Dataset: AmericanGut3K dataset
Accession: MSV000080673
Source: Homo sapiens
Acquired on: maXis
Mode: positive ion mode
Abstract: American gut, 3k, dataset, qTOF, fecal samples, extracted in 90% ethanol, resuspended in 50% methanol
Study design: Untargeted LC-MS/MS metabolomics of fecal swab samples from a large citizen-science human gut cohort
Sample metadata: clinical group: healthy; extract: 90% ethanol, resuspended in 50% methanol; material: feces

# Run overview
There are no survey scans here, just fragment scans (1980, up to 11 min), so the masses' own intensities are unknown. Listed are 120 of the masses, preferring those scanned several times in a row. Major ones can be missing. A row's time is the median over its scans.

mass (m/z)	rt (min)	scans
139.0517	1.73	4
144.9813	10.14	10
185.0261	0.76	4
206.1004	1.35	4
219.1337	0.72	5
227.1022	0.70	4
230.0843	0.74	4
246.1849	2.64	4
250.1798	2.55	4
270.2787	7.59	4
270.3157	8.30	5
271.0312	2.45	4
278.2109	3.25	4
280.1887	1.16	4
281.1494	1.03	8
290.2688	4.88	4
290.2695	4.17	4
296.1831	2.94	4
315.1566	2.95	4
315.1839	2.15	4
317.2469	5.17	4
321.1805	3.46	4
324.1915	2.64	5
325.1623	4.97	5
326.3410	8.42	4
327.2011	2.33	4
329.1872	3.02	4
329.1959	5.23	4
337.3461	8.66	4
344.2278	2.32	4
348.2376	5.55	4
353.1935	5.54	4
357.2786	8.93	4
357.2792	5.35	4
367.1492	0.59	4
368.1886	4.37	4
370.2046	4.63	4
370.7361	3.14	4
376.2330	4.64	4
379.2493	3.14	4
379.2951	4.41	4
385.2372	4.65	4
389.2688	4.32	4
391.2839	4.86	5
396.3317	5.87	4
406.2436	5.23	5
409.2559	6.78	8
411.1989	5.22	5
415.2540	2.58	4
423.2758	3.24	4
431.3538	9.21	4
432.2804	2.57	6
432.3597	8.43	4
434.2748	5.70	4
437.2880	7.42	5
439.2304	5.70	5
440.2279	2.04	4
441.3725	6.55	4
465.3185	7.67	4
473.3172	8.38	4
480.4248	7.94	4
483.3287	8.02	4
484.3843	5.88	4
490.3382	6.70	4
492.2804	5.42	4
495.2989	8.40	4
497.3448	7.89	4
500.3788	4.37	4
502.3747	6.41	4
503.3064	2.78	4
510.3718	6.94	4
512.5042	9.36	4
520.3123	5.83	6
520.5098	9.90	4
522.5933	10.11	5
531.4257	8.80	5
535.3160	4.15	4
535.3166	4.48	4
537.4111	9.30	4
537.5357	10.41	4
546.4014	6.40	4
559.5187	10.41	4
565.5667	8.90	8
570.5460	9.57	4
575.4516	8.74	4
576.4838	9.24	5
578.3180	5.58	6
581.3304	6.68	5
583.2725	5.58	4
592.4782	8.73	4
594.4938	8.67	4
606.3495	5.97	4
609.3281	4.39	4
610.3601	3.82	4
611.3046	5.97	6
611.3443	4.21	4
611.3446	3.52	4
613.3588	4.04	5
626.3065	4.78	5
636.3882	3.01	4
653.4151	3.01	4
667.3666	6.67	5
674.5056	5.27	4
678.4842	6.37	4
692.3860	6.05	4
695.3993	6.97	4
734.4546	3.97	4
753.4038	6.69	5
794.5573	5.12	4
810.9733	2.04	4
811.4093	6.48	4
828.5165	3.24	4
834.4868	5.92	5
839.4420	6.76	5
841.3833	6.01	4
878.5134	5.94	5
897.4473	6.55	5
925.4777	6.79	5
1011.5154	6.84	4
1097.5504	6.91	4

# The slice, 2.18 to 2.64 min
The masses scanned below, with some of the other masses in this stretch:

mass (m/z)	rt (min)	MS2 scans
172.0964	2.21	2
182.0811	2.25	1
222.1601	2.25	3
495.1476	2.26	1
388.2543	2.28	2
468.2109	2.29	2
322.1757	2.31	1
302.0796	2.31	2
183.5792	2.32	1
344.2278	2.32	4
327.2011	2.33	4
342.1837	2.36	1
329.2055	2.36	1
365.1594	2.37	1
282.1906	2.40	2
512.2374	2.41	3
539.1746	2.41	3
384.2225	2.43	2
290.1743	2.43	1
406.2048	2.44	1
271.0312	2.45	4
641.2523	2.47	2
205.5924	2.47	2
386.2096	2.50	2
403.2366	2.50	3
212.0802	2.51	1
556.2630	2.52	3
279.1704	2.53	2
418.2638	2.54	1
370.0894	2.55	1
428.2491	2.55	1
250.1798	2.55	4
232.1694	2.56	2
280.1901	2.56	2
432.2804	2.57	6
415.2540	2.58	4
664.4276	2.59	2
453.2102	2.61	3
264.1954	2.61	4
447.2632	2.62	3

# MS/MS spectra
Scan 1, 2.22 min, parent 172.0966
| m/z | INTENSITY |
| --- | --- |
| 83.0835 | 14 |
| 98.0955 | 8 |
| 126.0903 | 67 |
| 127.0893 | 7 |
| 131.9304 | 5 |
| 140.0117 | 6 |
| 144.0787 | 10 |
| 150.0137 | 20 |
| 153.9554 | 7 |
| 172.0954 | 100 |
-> Likely formula C8H13NO3 ([M+H]+, ion C8H14NO3+). A better scan would help confirm this.
Peak assignments: 98.0955 = C6H12N+ (loss of C2H2O3) | 126.0903 = C7H12NO+ (loss of CH2O2) | 172.0954 = C8H14NO3+ precursor

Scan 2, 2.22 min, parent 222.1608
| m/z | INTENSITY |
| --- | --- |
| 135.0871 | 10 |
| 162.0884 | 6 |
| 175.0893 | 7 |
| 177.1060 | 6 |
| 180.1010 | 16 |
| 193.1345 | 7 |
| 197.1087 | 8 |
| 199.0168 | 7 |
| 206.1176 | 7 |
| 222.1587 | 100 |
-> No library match. No confident formula.

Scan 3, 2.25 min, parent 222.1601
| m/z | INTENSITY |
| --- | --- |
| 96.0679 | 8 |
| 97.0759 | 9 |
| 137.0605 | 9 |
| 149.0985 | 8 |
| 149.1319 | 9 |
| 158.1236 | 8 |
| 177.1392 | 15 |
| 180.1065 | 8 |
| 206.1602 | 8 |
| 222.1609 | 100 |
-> Ion formula probably C12H20N3O+.

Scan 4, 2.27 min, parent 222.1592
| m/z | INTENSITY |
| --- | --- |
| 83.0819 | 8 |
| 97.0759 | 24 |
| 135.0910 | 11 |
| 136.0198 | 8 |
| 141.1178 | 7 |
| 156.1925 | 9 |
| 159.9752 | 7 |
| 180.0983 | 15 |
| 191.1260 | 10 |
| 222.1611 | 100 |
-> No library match. No confident formula. Fragments with one fitting formula: 135.0910 C8H11N2+, 97.0759 C5H9N2+.

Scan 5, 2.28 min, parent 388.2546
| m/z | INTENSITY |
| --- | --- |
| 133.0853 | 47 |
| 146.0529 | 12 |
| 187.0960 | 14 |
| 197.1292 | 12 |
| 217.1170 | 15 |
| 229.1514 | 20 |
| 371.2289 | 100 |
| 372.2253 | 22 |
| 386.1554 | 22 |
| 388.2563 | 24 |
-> Ion formula probably C16H38NO9+. This spectrum alone may not be enough to confirm it.

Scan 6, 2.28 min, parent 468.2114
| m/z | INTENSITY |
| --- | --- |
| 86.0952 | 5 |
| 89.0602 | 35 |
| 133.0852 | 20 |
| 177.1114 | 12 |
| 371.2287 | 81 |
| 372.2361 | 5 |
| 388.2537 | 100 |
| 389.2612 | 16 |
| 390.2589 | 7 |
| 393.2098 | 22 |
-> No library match. No confident formula. Neutral losses: SO3 to 388.2537. Fragments with one fitting formula: 89.0602 C4H9O2+, 86.0952 C5H12N+. Commonly read as 89.0602 (polyethylene glycol unit), though other structures fit.

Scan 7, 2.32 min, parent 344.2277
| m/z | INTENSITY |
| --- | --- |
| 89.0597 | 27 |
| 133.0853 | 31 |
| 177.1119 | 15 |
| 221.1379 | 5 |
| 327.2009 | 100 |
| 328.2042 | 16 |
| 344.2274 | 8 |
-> [M+NH4]+ of C14H30O8: heptaethylene glycol, OCCOCCOCCOCCOCCOCCOCCO. Class: Organooxygen compounds.
Peak assignments: 89.0597 = C4H9O2+ from *CCOCCO | 327.2009 = C14H31O8+ (loss of NH3) | 344.2274 = C14H34NO8+ precursor
Candidates for C14H30O8 [M+NH4]+, with the chance of each: heptaethylene glycol, OCCOCCOCCOCCOCCOCCOCCO, p=0.97 | none of these, p=0.03

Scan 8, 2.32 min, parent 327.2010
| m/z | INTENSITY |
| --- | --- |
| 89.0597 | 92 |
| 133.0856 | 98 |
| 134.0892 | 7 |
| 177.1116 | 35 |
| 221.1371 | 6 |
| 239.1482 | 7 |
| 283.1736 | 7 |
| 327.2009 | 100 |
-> Elutes with scan 7, and the two masses fit one molecule, C14H30O8, as [M+NH4]+ there and [M+H]+ here. That would make the ion C14H31O8+.
Peak assignments: 89.0597 = C4H9O2+ | 221.1371 = C10H21O5+ | 239.1482 = C10H23O6+ (loss of C4H8O2) | 283.1736 = C12H27O7+ (loss of C2H4O) | 327.2009 = C14H31O8+ precursor

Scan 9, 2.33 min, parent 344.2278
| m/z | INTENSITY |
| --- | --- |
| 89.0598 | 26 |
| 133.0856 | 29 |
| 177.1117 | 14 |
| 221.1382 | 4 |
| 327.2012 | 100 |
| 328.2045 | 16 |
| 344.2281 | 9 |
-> [M+NH4]+ of C14H30O8: heptaethylene glycol, OCCOCCOCCOCCOCCOCCOCCO.
Peak assignments: 89.0598 = C4H9O2+ from *CCOCCO | 327.2012 = C14H31O8+ (loss of NH3) | 344.2281 = C14H34NO8+ precursor
Candidates for C14H30O8 [M+NH4]+, with the chance of each: heptaethylene glycol, OCCOCCOCCOCCOCCOCCOCCO, p=0.97 | none of these, p=0.03

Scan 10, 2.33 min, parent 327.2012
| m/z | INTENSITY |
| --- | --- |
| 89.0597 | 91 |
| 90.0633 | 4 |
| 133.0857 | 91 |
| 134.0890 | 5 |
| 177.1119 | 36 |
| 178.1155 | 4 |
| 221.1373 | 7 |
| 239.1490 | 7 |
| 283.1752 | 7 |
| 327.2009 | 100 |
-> Appears at about the same time as scan 7, and the two masses fit one molecule, C14H30O8, as [M+NH4]+ there and [M+H]+ here. So this ion is probably C14H31O8+.
Peak assignments: 89.0597 = C4H9O2+ | 221.1373 = C10H21O5+ | 239.1490 = C10H23O6+ (loss of C4H8O2) | 283.1752 = C12H27O7+ (loss of C2H4O) | 327.2009 = C14H31O8+ precursor

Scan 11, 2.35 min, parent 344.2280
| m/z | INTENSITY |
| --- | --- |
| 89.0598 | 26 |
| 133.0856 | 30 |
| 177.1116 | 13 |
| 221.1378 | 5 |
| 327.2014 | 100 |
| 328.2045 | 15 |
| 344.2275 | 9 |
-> [M+NH4]+ of C14H30O8: heptaethylene glycol, OCCOCCOCCOCCOCCOCCOCCO. Class: Organooxygen compounds.
Peak assignments: 89.0598 = C4H9O2+ from *CCOCCO | 327.2014 = C14H31O8+ (loss of NH3) | 344.2275 = C14H34NO8+ precursor
Candidates for C14H30O8 [M+NH4]+, with the chance of each: heptaethylene glycol, OCCOCCOCCOCCOCCOCCOCCO, p=0.97 | none of these, p=0.03

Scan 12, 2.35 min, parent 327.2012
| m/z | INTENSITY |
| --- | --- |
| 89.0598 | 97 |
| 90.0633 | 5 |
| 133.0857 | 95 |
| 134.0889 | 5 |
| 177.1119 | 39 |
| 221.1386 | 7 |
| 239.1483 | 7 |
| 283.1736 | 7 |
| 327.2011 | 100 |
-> Appears at about the same time as scan 7, and together they fit one molecule, C14H30O8, as [M+NH4]+ there and [M+H]+ here. The ion is then C14H31O8+.
Peak assignments: 89.0598 = C4H9O2+ | 221.1386 = C10H21O5+ | 239.1483 = C10H23O6+ (loss of C4H8O2) | 283.1736 = C12H27O7+ (loss of C2H4O) | 327.2011 = C14H31O8+ precursor

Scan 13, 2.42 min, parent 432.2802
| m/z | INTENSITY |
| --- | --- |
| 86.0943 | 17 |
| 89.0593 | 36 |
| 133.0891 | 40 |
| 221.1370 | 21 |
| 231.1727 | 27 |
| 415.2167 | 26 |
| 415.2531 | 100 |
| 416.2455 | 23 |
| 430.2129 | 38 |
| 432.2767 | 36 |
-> The ion is C18H42NO10+. A better scan would help confirm this. Much of the strong signal is not assigned to this ion.

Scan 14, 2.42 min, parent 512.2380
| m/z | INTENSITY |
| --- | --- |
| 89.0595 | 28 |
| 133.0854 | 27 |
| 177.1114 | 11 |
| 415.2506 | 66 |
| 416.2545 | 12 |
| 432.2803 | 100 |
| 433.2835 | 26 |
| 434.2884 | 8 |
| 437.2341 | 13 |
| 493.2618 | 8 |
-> Likely formula C18H38O13S ([M+NH4]+, ion C18H42NO13S+).

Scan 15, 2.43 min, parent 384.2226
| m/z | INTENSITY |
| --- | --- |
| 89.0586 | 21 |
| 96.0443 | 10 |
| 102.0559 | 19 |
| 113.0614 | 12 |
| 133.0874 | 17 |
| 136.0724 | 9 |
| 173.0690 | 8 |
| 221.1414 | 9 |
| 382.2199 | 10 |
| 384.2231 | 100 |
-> Ion formula probably C16H34NO9+. This spectrum alone may not be enough to confirm it.

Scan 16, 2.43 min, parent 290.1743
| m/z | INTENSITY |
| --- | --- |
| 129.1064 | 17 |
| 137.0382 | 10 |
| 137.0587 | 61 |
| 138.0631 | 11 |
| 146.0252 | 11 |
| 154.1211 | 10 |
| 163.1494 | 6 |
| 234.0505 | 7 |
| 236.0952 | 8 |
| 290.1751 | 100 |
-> Ion formula probably C17H24NO3+.

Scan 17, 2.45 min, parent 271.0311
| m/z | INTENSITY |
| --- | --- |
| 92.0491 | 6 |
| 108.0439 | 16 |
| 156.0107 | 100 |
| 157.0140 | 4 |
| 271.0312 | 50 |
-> sulfamethizole, C9H10N4O2S2, [M+H]+, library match (level 2). SMILES Cc1nnc(NS(=O)(=O)c2ccc(N)cc2)s1.
Peak assignments: 92.0491 = C6H6N+ from *c1ccc(N)cc1 | 108.0439 = C6H6NO+ | 156.0107 = C6H6NO2S+ from *S(=O)(=O)c1ccc(N)cc1 | 271.0312 = C9H11N4O2S2+ precursor

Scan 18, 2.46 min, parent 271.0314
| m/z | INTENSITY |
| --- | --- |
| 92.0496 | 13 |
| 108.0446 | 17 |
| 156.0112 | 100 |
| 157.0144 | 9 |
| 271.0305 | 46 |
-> Putatively sulfamethizole (C9H10N4O2S2, [M+H]+): Cc1nnc(NS(=O)(=O)c2ccc(N)cc2)s1.
Peak assignments: 92.0496 = C6H6N+ from *c1ccc(N)cc1 | 108.0446 = C6H6NO+ | 156.0112 = C6H6NO2S+ from *S(=O)(=O)c1ccc(N)cc1 | 271.0305 = C9H11N4O2S2+ precursor

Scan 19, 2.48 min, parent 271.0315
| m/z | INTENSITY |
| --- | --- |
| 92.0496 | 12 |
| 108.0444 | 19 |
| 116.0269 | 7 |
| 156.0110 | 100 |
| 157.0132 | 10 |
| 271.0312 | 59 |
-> [M+H]+ of sulfamethizole (C9H10N4O2S2); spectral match. Cc1nnc(NS(=O)(=O)c2ccc(N)cc2)s1.
Peak assignments: 92.0496 = C6H6N+ from *c1ccc(N)cc1 | 108.0444 = C6H6NO+ | 116.0269 = C3H6N3S+ | 156.0110 = C6H6NO2S+ from *S(=O)(=O)c1ccc(N)cc1 | 271.0312 = C9H11N4O2S2+ precursor

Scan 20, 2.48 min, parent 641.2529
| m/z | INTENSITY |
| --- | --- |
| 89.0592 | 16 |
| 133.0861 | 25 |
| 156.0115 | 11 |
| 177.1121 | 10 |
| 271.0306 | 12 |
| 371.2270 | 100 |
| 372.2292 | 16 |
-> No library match. No confident formula. Fragments with one fitting formula: 89.0592 C4H9O2+. Commonly read as 89.0592 (polyethylene glycol unit), though other structures fit.

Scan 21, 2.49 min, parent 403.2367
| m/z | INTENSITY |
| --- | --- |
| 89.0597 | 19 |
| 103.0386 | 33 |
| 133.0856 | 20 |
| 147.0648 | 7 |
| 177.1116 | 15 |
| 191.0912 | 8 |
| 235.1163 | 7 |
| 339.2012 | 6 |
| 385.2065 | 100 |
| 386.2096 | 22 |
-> Reads as magnesium adduct ion (MgC14H36N4O6Na+).

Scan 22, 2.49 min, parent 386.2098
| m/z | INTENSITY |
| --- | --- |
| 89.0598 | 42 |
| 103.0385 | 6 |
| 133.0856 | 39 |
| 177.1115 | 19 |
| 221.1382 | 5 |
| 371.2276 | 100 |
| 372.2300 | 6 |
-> Reads as magnesium adduct ion (MgC13H34N2O9+). A better scan would help confirm this.

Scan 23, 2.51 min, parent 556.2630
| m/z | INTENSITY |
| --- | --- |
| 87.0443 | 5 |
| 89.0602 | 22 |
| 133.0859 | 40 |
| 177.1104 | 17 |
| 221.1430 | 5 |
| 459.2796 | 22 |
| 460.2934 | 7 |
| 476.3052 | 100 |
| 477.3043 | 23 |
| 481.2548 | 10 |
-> Ion formula probably C20H46NO14S+. This spectrum alone may not be enough to confirm it.

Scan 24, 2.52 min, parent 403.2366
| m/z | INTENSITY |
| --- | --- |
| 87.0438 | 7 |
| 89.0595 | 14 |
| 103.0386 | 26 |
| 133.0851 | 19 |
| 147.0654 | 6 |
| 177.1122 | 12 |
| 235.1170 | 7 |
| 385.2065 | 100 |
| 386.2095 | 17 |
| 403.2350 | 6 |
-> Reads as magnesium adduct ion (MgC14H36N4O6Na+).

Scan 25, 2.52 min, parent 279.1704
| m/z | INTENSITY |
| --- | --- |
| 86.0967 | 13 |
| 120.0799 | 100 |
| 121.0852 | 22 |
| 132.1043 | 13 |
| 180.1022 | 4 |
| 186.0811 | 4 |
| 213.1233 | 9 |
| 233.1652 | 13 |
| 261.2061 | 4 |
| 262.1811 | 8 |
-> Likely formula C15H22N2O3 ([M+H]+, ion C15H23N2O3+).
Peak assignments: 86.0967 = C5H12N+ | 120.0799 = C8H10N+ | 180.1022 = C10H14NO2+ (loss of C5H9NO) | 213.1233 = C10H17N2O3+ (loss of C5H6) | 233.1652 = C14H21N2O+ (loss of CH2O2)

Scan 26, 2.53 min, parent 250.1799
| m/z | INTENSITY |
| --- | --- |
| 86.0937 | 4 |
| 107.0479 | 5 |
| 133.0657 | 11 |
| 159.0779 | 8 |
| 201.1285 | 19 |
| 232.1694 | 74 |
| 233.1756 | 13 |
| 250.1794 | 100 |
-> Ion formula probably C15H24NO2+. Another ion of the same compound would help confirm this.
Peak assignments: 107.0479 = C7H7O+ | 232.1694 = C15H22NO+ (loss of H2O) | 250.1794 = C15H24NO2+ precursor

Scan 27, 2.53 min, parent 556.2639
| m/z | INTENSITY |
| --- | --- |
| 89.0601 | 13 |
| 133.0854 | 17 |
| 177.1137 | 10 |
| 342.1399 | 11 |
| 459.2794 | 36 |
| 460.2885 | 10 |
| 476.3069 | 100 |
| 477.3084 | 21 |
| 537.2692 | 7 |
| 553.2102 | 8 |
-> Ion formula probably C20H46NO14S+. This spectrum alone may not be enough to confirm it.

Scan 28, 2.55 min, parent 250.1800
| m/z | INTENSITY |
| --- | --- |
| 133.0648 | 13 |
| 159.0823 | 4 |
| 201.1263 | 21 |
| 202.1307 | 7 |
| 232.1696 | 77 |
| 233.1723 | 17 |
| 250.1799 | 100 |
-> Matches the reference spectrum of N,O-Didesvenlafaxine. Formula C15H23NO2, ion [M+H]+, structure CNCC(c1ccc(O)cc1)C1(O)CCCCC1.
Peak assignments: 133.0648 = C9H9O+ | 201.1263 = C14H17O+ | 232.1696 = C15H22NO+ (loss of H2O) | 250.1799 = C15H24NO2+ precursor

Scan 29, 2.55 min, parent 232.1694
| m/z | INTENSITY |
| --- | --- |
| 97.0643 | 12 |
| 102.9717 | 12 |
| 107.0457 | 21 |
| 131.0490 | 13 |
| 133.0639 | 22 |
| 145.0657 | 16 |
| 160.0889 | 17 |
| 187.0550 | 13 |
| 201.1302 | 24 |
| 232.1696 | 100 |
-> Likely formula C15H21NO ([M+H]+, ion C15H22NO+).

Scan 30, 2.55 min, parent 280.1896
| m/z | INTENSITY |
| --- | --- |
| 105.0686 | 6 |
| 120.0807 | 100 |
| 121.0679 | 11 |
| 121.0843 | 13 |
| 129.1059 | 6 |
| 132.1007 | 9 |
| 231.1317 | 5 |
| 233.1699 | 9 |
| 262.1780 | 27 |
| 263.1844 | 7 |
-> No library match. Formula candidates: C16H26NO3+ 0.90. If right, neutral C16H25NO3, [M+H]+. If C16H26NO3+: peaks explained: 262.1780 C16H24NO2+, 132.1007 C6H14NO2+, 120.0807 C8H10N+, 105.0686 C8H9+. Neutral losses: H2O to 262.1780.

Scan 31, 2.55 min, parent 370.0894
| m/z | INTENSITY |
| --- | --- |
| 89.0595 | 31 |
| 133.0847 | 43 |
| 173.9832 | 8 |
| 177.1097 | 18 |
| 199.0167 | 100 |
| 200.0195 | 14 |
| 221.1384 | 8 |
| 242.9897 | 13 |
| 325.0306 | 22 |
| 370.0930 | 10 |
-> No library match. No confident formula. Neutral losses: C2H7N to 325.0306. Fragments with one fitting formula: 89.0595 C4H9O2+. Commonly read as 89.0595 (polyethylene glycol unit), though other structures fit.

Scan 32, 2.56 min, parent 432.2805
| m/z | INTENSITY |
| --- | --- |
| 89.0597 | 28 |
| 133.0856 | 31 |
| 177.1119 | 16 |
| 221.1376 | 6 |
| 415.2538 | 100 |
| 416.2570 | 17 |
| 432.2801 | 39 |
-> Likely Nonaethylene glycol, OCCOCCOCCOCCOCCOCCOCCOCCOCCO (C18H38O10, [M+NH4]+).
Peak assignments: 89.0597 = C4H9O2+ from *CCOCCO | 221.1376 = C10H21O5+ from *CCOCCOCCOCCOCCO | 415.2538 = C18H39O10+ (loss of NH3) | 432.2801 = C18H42NO10+ precursor
Candidates for C18H38O10 [M+NH4]+, with the chance of each: Nonaethylene glycol, OCCOCCOCCOCCOCCOCCOCCOCCOCCO, p=0.87 | none of these, p=0.13

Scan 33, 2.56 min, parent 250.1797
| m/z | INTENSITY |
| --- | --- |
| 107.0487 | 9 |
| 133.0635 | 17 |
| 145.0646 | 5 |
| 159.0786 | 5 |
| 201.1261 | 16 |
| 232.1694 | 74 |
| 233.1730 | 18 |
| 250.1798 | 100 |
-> [M+H]+ of N,O-Didesvenlafaxine (C15H23NO2); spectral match. CNCC(c1ccc(O)cc1)C1(O)CCCCC1.
Peak assignments: 107.0487 = C7H7O+ | 133.0635 = C9H9O+ | 201.1261 = C14H17O+ | 232.1694 = C15H22NO+ (loss of H2O) | 250.1798 = C15H24NO2+ precursor

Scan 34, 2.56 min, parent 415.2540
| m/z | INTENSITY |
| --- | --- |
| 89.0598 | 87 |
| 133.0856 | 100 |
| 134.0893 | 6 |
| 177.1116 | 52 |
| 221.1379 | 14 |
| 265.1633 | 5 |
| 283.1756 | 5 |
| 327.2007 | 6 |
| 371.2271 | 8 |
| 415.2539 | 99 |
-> Comes out with scan 32, and the two masses fit one molecule, C18H38O10, as [M+NH4]+ there and [M+H]+ here. C18H38O10, seen as [M+H]+. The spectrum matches Nonaethylene glycol, OCCOCCOCCOCCOCCOCCOCCOCCOCCO (MSI level 2).
Peak assignments: 89.0598 = C4H9O2+ from *CCOCCO | 221.1379 = C10H21O5+ from *CCOCCOCCOCCOCCO | 265.1633 = C12H25O6+ from *CCOCCOCCOCCOCCOCCO | 283.1756 = C12H27O7+ from *OCCOCCOCCOCCOCCOCCO | 327.2007 = C14H31O8+ from *OCCOCCOCCOCCOCCOCCOCCO | 371.2271 = C16H35O9+ (loss of C2H4O) | 415.2539 = C18H39O10+ precursor

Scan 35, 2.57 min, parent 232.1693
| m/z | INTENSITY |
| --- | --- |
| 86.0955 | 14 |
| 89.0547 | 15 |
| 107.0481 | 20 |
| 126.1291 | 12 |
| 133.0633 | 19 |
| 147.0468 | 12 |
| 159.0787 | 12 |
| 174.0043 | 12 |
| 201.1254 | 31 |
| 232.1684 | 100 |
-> Likely formula C15H21NO ([M+H]+, ion C15H22NO+).

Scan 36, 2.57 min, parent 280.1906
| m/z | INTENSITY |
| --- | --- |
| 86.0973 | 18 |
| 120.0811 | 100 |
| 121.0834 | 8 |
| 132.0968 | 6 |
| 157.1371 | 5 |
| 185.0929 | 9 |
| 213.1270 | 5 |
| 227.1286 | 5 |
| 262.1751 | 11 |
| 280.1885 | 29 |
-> Likely formula C16H25NO3 ([M+H]+, ion C16H26NO3+).
Peak assignments: 120.0811 = C8H10N+ | 213.1270 = C15H17O+ | 280.1885 = C16H26NO3+ precursor

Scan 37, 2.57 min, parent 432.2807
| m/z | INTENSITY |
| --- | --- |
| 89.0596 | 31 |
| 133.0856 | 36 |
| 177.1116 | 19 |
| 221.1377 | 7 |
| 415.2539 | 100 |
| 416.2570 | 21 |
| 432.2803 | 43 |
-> Likely Nonaethylene glycol, OCCOCCOCCOCCOCCOCCOCCOCCOCCO (C18H38O10, [M+NH4]+).
Peak assignments: 89.0596 = C4H9O2+ from *CCOCCO | 221.1377 = C10H21O5+ from *CCOCCOCCOCCOCCO | 415.2539 = C18H39O10+ (loss of NH3) | 432.2803 = C18H42NO10+ precursor
Candidates for C18H38O10 [M+NH4]+, with the chance of each: Nonaethylene glycol, OCCOCCOCCOCCOCCOCCOCCOCCOCCO, p=0.87 | none of these, p=0.13

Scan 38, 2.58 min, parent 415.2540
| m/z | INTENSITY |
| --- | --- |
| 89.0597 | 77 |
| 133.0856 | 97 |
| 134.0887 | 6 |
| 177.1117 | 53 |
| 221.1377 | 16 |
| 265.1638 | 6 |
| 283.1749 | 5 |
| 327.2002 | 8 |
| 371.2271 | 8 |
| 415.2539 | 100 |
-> Elutes with scan 32, and together they fit one molecule, C18H38O10, as [M+NH4]+ there and [M+H]+ here. [M+H]+, C18H38O10, OCCOCCOCCOCCOCCOCCOCCOCCOCCO, Nonaethylene glycol [level 2].
Peak assignments: 89.0597 = C4H9O2+ from *CCOCCO | 221.1377 = C10H21O5+ from *CCOCCOCCOCCOCCO | 265.1638 = C12H25O6+ from *CCOCCOCCOCCOCCOCCO | 283.1749 = C12H27O7+ from *OCCOCCOCCOCCOCCOCCO | 327.2002 = C14H31O8+ from *OCCOCCOCCOCCOCCOCCOCCO | 371.2271 = C16H35O9+ (loss of C2H4O) | 415.2539 = C18H39O10+ precursor

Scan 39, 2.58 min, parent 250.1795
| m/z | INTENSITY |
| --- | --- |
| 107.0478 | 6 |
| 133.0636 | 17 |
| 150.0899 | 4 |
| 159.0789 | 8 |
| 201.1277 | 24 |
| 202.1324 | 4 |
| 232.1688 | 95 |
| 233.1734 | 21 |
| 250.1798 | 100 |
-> Likely N,O-Didesvenlafaxine, CNCC(c1ccc(O)cc1)C1(O)CCCCC1 (C15H23NO2, [M+H]+).
Peak assignments: 107.0478 = C7H7O+ | 133.0636 = C9H9O+ | 150.0899 = C9H12NO+ | 201.1277 = C14H17O+ | 232.1688 = C15H22NO+ (loss of H2O) | 250.1798 = C15H24NO2+ precursor
Candidates for C15H23NO2 [M+H]+, with the chance of each: N,O-Didesvenlafaxine, CNCC(c1ccc(O)cc1)C1(O)CCCCC1, p=0.80 | CNCC1(C)CCCCC1(O)c1cccc(O)c1, p=0.04 | none of these, p=0.16

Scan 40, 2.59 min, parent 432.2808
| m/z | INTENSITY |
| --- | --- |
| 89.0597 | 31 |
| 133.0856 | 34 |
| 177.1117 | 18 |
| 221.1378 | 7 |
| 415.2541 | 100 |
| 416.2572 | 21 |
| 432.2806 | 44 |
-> Likely Nonaethylene glycol, OCCOCCOCCOCCOCCOCCOCCOCCOCCO (C18H38O10, [M+NH4]+).
Peak assignments: 89.0597 = C4H9O2+ from *CCOCCO | 221.1378 = C10H21O5+ from *CCOCCOCCOCCOCCO | 415.2541 = C18H39O10+ (loss of NH3) | 432.2806 = C18H42NO10+ precursor
Candidates for C18H38O10 [M+NH4]+, with the chance of each: Nonaethylene glycol, OCCOCCOCCOCCOCCOCCOCCOCCOCCO, p=0.87 | none of these, p=0.13

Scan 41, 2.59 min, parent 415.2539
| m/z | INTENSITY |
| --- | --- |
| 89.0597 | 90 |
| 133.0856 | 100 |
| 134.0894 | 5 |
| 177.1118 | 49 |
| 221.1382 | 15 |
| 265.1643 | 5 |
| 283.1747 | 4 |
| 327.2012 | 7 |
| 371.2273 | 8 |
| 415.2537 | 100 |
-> Elutes with scan 32, and the two masses fit one molecule, C18H38O10, as [M+NH4]+ there and [M+H]+ here. Nonaethylene glycol, C18H38O10, [M+H]+, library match (level 2). SMILES C(COCCO)OCCOCCOCCOCCOCCOCCOCCO.
Peak assignments: 89.0597 = C4H9O2+ from *CCOCCO | 221.1382 = C10H21O5+ from *CCOCCOCCOCCOCCO | 265.1643 = C12H25O6+ from *CCOCCOCCOCCOCCOCCO | 283.1747 = C12H27O7+ from *OCCOCCOCCOCCOCCOCCO | 327.2012 = C14H31O8+ from *OCCOCCOCCOCCOCCOCCOCCO | 371.2273 = C16H35O9+ (loss of C2H4O) | 415.2537 = C18H39O10+ precursor

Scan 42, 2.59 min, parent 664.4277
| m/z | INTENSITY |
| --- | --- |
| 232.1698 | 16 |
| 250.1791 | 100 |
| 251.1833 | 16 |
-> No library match. Formula candidates: C33H62NO12+ 0.23.

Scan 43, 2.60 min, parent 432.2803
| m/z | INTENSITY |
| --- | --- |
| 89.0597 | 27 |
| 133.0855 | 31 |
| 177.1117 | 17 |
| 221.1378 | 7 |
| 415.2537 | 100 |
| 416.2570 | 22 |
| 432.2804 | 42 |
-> Likely Nonaethylene glycol, OCCOCCOCCOCCOCCOCCOCCOCCOCCO (C18H38O10, [M+NH4]+).
Peak assignments: 89.0597 = C4H9O2+ from *CCOCCO | 221.1378 = C10H21O5+ from *CCOCCOCCOCCOCCO | 415.2537 = C18H39O10+ (loss of NH3) | 432.2804 = C18H42NO10+ precursor
Candidates for C18H38O10 [M+NH4]+, with the chance of each: Nonaethylene glycol, OCCOCCOCCOCCOCCOCCOCCOCCOCCO, p=0.87 | none of these, p=0.13

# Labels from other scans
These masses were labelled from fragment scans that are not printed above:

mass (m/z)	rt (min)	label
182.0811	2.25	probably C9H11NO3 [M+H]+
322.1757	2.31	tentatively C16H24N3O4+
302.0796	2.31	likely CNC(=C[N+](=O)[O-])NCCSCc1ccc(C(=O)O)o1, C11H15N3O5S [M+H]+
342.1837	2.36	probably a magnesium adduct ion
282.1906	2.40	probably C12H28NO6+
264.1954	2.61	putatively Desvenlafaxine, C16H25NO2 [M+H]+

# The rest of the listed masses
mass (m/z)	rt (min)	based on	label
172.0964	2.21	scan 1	probably C8H13NO3 [M+H]+
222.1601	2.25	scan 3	tentatively C12H20N3O+
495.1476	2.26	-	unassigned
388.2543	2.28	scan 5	tentatively C16H38NO9+
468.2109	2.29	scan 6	unassigned
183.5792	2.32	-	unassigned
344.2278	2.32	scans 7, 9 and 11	heptaethylene glycol, C14H30O8 [M+NH4]+, usually a lab contaminant
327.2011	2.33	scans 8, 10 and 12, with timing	probably [M+H]+ of the molecule that gives 344.2278 (heptaethylene glycol), usually a lab contaminant
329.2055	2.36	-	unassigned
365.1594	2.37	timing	probably [M+K]+ of the molecule that gives 344.2278 (heptaethylene glycol), usually a lab contaminant
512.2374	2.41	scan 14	probably C18H38O13S [M+NH4]+
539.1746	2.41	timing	probably [M+2Na-H]+ of the molecule that gives 512.2374 (C18H38O13S)
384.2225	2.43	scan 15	tentatively C16H34NO9+
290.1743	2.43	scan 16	tentatively C17H24NO3+
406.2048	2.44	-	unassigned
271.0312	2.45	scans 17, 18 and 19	putatively sulfamethizole, C9H10N4O2S2 [M+H]+, often an added standard
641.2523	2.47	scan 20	unassigned
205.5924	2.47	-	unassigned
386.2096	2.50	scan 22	probably a magnesium adduct ion
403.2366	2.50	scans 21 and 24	probably a magnesium adduct ion
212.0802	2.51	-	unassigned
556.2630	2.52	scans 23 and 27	tentatively C20H46NO14S+
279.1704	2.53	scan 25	probably C15H22N2O3 [M+H]+
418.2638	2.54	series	probably an ethoxylated polymer, in a series 44.026 Da apart in neutral mass
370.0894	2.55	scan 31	unassigned
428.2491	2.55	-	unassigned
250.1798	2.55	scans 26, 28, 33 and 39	putatively N,O-Didesvenlafaxine, C15H23NO2 [M+H]+
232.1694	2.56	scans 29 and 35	probably C15H21NO [M+H]+
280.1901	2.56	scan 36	probably C16H25NO3 [M+H]+
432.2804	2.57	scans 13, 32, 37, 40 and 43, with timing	probably [M+NH4]+ of the molecule that gives 415.2540 (putatively Nonaethylene glycol), usually a lab contaminant
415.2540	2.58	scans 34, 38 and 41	putatively Nonaethylene glycol, C18H38O10 [M+H]+, usually a lab contaminant
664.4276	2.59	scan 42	unassigned
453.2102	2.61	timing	probably [M+K]+ of the molecule that gives 415.2540 (putatively Nonaethylene glycol), usually a lab contaminant
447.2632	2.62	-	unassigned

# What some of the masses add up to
- At 2.32 min, 3 masses probably come from one molecule, heptaethylene glycol (C14H30O8), usually a lab contaminant: 344.2278 [M+NH4]+, 327.2011 [M+H]+ and 365.1594 [M+K]+.
- At 2.41 min, 2 masses probably come from one molecule, C18H38O13S: 512.2374 [M+NH4]+ and 539.1746 [M+2Na-H]+.
- At 2.58 min, 3 masses probably come from one molecule, putatively Nonaethylene glycol (C18H38O10), usually a lab contaminant: 415.2540 [M+H]+, 432.2804 [M+NH4]+ and 453.2102 [M+K]+.